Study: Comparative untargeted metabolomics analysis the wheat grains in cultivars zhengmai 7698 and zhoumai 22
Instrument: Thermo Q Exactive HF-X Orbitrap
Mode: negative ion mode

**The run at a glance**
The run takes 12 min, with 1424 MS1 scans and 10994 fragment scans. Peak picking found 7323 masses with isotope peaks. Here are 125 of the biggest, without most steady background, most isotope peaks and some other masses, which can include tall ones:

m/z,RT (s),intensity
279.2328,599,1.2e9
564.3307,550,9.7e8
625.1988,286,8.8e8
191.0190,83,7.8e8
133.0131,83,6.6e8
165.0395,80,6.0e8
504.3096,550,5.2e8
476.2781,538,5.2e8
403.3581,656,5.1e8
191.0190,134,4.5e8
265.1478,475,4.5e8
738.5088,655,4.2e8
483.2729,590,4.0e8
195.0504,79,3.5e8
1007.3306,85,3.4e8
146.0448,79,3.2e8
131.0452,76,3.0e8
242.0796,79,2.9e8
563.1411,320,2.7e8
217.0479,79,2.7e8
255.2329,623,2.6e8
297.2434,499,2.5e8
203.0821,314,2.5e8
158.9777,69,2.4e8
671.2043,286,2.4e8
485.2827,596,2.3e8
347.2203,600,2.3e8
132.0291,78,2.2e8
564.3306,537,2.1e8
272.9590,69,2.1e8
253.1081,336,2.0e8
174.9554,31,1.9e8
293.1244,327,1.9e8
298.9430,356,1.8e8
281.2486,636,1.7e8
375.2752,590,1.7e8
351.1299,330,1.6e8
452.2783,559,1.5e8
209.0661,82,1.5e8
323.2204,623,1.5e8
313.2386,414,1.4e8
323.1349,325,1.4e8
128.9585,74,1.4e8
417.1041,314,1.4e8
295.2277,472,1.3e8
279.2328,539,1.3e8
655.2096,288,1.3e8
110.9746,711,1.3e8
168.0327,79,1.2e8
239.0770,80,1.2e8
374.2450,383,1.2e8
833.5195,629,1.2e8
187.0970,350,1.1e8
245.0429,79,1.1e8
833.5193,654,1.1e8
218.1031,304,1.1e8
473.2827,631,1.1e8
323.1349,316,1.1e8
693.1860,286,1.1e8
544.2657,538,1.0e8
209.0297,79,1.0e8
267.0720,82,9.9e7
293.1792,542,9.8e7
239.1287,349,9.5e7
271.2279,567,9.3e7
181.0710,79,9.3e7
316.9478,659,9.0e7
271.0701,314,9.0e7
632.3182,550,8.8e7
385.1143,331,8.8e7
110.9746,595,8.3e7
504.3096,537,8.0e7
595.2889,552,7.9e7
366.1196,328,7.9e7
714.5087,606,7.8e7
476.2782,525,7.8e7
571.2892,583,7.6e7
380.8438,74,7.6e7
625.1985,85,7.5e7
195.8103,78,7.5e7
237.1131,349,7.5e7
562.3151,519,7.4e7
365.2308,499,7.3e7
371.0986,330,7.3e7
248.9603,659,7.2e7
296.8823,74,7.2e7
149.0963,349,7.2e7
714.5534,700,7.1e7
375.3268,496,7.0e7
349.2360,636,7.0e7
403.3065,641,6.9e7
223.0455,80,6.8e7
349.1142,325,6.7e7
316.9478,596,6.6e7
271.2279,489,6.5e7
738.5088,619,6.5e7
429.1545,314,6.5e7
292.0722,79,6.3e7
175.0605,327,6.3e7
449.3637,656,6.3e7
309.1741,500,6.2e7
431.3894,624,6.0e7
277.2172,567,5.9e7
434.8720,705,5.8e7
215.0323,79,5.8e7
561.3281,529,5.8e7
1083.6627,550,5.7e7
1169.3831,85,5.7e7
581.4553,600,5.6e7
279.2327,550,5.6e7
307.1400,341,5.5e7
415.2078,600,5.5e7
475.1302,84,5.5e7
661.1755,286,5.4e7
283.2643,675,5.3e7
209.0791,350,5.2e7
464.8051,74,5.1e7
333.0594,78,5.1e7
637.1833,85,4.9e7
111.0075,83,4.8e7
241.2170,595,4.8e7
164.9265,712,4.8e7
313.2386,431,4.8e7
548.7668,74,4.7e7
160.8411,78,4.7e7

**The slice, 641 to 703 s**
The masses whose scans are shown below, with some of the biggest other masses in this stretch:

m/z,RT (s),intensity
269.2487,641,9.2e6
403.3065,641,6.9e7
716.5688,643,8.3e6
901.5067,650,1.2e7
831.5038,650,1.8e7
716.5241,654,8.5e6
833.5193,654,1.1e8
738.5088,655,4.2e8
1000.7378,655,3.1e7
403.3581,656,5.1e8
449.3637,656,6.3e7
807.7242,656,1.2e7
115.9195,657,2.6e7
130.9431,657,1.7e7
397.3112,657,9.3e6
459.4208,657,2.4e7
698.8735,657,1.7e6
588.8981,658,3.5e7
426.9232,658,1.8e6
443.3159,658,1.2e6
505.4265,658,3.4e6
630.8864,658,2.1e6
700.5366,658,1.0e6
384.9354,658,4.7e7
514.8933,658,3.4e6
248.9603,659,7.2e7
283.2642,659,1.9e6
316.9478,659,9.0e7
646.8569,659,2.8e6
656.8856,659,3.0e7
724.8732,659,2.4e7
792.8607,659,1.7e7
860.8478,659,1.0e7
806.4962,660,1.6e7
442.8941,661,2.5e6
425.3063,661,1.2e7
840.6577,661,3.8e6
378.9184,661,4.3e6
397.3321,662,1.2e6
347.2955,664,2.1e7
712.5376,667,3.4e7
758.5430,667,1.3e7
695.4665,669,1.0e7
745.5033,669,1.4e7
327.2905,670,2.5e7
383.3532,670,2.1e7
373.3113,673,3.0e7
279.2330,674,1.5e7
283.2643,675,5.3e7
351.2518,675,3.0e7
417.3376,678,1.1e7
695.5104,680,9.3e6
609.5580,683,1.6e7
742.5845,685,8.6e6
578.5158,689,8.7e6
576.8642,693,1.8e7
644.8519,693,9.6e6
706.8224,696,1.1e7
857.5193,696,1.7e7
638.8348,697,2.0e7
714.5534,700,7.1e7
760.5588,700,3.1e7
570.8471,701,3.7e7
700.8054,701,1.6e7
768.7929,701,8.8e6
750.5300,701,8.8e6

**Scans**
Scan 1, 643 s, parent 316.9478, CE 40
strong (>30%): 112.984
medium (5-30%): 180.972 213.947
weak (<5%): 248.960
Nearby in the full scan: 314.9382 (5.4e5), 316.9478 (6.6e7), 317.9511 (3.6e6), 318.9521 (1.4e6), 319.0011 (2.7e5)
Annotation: Likely salt cluster ion: C5HO6F6Na2-. Estimated probability 0.95.

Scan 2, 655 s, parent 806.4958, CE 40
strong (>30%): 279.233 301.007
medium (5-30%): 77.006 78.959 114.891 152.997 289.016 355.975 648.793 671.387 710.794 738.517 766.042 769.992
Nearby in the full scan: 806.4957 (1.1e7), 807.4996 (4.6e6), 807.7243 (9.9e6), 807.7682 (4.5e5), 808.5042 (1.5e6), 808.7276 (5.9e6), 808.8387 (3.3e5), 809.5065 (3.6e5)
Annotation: Composition C42H74NNaO10P-; not identified further. Another ion of the same compound would help confirm this.

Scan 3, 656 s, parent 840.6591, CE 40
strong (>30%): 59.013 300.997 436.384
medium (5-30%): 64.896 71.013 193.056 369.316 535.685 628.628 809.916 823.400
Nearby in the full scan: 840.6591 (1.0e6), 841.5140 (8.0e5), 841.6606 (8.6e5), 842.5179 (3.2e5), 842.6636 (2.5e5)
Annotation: Ion formula probably C48H90NO10-.

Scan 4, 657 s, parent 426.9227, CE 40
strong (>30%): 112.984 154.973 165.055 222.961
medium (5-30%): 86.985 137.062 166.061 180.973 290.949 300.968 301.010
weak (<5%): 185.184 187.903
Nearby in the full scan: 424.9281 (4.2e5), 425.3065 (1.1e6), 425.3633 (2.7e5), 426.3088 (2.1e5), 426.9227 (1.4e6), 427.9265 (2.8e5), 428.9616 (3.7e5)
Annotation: Likely inorganic or metal-containing ion. Estimated probability 0.80.

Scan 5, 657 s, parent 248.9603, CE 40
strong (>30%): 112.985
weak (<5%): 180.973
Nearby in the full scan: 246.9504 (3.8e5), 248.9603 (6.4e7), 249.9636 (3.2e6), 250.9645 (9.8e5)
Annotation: Likely salt cluster ion: C4O4F6Na-. Estimated probability 0.97.

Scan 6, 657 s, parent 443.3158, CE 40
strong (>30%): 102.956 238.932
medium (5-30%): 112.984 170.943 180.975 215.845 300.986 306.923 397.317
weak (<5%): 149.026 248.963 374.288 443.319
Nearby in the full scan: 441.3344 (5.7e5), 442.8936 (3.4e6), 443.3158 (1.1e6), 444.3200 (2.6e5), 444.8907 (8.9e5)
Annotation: Composition C28H43O4-; not identified further. Another ion of the same compound would help confirm this. Some main peaks are unassigned, so the spectrum may be mixed. The spectrum may be mixed.

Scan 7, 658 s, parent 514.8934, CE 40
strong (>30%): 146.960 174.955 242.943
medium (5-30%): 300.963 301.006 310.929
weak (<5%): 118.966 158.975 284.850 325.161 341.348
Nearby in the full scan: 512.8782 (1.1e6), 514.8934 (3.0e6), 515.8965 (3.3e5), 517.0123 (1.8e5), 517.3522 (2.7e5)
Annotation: Likely inorganic or metal-containing ion. A better scan would help confirm this. Estimated probability 0.78.

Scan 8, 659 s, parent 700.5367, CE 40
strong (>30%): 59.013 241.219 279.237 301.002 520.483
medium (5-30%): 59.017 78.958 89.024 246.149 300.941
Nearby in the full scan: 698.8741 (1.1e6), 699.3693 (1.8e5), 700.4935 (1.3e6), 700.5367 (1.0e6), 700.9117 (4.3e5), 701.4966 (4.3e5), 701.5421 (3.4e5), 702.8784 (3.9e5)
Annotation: No confident match or formula. The spectrum may be mixed.

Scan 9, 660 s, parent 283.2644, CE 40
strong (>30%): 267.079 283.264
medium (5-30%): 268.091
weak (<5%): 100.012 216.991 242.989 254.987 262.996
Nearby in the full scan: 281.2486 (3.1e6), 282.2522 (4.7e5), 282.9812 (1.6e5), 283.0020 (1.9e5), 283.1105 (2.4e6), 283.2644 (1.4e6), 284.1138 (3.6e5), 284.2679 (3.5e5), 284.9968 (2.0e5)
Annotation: Ion formula probably C18H35O2-. The spectrum may be mixed.

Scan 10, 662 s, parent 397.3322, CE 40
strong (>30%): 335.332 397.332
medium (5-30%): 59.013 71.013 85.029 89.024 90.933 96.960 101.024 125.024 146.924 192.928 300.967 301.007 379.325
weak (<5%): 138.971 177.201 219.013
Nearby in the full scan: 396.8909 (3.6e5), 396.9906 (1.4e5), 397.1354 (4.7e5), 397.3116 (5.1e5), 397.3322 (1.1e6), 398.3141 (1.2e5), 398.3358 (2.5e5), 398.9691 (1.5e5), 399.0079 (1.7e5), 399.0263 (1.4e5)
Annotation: Ion C24H45O4-, likely [M-H]- of C24H46O4; structure open. The spectrum may be mixed.

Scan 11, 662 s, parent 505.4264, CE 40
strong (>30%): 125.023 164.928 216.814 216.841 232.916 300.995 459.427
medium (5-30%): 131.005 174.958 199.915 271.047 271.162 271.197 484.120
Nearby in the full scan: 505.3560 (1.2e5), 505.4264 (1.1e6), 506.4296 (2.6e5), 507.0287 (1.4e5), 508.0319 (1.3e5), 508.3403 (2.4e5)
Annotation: Ion formula probably C32H57O4-. Another ion of the same compound would help confirm this. Some main peaks are unassigned, so the spectrum may be mixed.

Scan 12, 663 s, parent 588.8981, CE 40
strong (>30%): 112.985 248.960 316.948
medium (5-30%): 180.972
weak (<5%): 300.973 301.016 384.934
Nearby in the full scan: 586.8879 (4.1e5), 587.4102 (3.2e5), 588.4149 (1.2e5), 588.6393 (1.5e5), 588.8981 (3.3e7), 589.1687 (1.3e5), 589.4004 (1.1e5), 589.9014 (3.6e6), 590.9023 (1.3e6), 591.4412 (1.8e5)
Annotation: Likely inorganic or metal-containing ion. Estimated probability 0.80.

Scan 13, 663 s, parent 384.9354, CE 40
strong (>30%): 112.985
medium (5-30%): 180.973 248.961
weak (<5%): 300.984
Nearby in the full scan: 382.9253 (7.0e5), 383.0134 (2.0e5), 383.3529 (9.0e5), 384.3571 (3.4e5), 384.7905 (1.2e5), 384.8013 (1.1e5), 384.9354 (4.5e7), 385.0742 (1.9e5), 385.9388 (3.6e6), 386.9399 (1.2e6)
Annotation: Likely salt cluster ion: C6O6F9Na2-. Estimated probability 0.96.

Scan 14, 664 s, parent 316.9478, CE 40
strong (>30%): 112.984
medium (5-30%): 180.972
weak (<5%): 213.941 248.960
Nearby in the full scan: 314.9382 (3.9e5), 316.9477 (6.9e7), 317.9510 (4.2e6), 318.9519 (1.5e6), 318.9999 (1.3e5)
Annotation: Likely salt cluster ion: C5HO6F6Na2-. Estimated probability 0.95.

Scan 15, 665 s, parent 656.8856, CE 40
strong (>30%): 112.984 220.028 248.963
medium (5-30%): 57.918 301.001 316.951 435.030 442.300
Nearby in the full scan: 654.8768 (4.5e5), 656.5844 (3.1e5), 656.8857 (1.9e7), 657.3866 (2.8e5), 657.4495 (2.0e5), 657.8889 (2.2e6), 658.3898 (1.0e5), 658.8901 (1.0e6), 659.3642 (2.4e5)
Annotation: Likely inorganic or metal-containing ion. A better scan would help confirm this. Estimated probability 0.78.

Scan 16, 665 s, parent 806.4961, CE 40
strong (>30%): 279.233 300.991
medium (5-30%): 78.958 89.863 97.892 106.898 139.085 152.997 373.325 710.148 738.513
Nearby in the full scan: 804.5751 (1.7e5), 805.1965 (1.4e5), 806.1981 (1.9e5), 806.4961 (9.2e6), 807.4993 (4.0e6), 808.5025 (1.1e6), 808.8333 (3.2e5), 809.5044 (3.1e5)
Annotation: Composition C42H74NNaO10P-; not identified further. Another ion of the same compound would help confirm this.

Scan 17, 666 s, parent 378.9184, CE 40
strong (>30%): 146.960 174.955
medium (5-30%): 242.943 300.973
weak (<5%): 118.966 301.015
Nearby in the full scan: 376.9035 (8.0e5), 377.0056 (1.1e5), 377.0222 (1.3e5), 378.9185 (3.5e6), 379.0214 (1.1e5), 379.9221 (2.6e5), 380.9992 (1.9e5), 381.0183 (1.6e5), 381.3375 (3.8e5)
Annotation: Likely inorganic or metal-containing ion. Estimated probability 0.80.

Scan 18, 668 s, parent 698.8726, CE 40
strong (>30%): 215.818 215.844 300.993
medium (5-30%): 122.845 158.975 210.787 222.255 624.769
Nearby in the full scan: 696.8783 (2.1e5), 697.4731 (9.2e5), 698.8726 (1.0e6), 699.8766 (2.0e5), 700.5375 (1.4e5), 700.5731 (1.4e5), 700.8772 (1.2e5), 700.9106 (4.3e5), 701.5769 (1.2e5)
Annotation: Likely inorganic or metal-containing ion. Estimated probability 0.65.

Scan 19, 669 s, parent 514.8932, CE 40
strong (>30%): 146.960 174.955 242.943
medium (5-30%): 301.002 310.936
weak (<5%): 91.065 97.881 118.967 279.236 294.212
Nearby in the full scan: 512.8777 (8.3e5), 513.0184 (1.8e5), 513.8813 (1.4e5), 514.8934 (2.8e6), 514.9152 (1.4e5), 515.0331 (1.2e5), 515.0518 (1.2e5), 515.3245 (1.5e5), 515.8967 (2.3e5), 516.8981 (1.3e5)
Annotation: Likely inorganic or metal-containing ion. A better scan would help confirm this. Estimated probability 0.78.

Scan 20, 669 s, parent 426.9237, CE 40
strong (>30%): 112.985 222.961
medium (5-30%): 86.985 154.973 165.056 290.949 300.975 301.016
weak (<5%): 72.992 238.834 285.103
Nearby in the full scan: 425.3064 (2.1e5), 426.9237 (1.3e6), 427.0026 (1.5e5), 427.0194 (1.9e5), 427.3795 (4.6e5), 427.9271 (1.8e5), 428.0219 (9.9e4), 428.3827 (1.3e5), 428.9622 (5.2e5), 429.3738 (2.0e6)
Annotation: Likely inorganic or metal-containing ion. Estimated probability 0.80.

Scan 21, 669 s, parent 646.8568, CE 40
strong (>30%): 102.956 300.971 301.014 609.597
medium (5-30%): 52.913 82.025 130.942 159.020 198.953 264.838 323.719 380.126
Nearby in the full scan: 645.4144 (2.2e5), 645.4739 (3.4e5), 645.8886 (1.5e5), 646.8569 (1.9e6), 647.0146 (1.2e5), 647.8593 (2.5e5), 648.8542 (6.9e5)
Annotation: Likely inorganic or metal-containing ion. Estimated probability 0.65.

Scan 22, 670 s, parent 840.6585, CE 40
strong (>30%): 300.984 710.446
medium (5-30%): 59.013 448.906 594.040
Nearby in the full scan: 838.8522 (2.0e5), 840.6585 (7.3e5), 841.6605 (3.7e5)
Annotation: Ion formula probably C48H90NO10-. A better scan would help confirm this.

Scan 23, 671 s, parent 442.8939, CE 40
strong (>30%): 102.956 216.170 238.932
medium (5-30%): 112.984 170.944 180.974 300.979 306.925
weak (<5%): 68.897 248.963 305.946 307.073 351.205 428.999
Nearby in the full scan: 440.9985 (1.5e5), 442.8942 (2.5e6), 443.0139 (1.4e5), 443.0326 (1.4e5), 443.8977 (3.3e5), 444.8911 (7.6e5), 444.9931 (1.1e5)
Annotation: Likely inorganic or metal-containing ion. Estimated probability 0.80.

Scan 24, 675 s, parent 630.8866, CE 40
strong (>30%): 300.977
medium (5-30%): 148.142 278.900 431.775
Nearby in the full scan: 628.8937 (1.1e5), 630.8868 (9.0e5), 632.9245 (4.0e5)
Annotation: Likely inorganic or metal-containing ion. Estimated probability 0.65.

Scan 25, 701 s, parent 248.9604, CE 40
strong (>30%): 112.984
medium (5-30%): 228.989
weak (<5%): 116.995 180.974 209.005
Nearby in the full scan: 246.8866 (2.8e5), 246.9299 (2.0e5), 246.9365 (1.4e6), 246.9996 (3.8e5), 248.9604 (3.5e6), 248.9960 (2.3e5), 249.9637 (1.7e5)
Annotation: Likely salt cluster ion: C4O4F6Na-. Estimated probability 0.97.

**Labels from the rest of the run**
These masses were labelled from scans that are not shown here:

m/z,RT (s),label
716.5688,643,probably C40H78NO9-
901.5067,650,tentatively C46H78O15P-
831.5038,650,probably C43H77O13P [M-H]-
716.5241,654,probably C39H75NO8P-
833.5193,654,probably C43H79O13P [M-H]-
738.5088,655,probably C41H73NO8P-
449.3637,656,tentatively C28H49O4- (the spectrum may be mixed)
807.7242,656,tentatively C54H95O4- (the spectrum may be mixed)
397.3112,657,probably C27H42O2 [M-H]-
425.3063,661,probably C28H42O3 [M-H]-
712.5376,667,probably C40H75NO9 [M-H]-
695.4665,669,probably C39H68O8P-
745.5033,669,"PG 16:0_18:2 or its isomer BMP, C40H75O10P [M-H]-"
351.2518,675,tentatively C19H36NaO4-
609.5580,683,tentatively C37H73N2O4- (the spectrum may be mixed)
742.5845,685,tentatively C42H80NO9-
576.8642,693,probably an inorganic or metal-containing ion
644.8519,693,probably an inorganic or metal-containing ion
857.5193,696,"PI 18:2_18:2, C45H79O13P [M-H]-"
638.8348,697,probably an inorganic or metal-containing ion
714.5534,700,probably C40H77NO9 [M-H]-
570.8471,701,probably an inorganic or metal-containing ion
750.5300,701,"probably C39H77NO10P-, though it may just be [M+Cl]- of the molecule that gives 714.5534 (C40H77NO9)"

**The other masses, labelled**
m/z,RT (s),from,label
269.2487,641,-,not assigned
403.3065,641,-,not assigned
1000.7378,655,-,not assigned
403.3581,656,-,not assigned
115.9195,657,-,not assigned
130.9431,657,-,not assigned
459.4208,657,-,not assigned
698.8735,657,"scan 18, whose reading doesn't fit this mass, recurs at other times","not assigned (perhaps background, or a peak's tail)"
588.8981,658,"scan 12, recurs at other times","probably an inorganic or metal-containing ion (perhaps background, or a peak's tail)"
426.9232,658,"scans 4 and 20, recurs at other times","probably an inorganic or metal-containing ion (perhaps background, or a peak's tail)"
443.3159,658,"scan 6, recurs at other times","probably C28H43O4- (the spectrum may be mixed) (perhaps background, or a peak's tail)"
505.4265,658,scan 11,tentatively C32H57O4- (the spectrum may be mixed)
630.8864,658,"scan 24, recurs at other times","probably an inorganic or metal-containing ion (perhaps background, or a peak's tail)"
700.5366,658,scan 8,not assigned
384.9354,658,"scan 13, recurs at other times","probably a salt cluster ion (perhaps background, or a peak's tail)"
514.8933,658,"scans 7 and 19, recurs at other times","probably an inorganic or metal-containing ion (perhaps background, or a peak's tail)"
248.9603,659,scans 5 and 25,probably a salt cluster ion
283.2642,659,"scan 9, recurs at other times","tentatively C18H35O2- (the spectrum may be mixed) (perhaps background, or a peak's tail)"
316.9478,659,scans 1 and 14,probably a salt cluster ion
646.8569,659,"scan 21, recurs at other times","probably an inorganic or metal-containing ion (perhaps background, or a peak's tail)"
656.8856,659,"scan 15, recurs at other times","probably an inorganic or metal-containing ion (perhaps background, or a peak's tail)"
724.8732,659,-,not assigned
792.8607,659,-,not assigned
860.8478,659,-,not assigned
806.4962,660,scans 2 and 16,probably C42H74NNaO10P-
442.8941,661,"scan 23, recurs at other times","probably an inorganic or metal-containing ion (perhaps background, or a peak's tail)"
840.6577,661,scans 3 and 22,tentatively C48H90NO10-
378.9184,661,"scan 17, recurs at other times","probably an inorganic or metal-containing ion (perhaps background, or a peak's tail)"
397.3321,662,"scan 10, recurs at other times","probably C24H46O4 [M-H]- (the spectrum may be mixed) (perhaps background, or a peak's tail)"
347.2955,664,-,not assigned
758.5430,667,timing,probably [M+HCOO]- of the molecule that gives 712.5376 (C40H75NO9)
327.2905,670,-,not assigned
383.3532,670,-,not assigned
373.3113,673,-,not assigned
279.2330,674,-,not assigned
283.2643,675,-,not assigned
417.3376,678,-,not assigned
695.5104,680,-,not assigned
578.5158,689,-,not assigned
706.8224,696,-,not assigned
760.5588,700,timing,probably [M+HCOO]- of the molecule that gives 714.5534 (C40H77NO9)
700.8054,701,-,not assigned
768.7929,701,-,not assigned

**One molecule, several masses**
- At 667 s, 2 masses probably come from one molecule, C40H75NO9: 712.5376 [M-H]- and 758.5430 [M+HCOO]-.
- At 700 s, 2 masses probably come from one molecule, C40H77NO9: 714.5534 [M-H]- and 760.5588 [M+HCOO]-.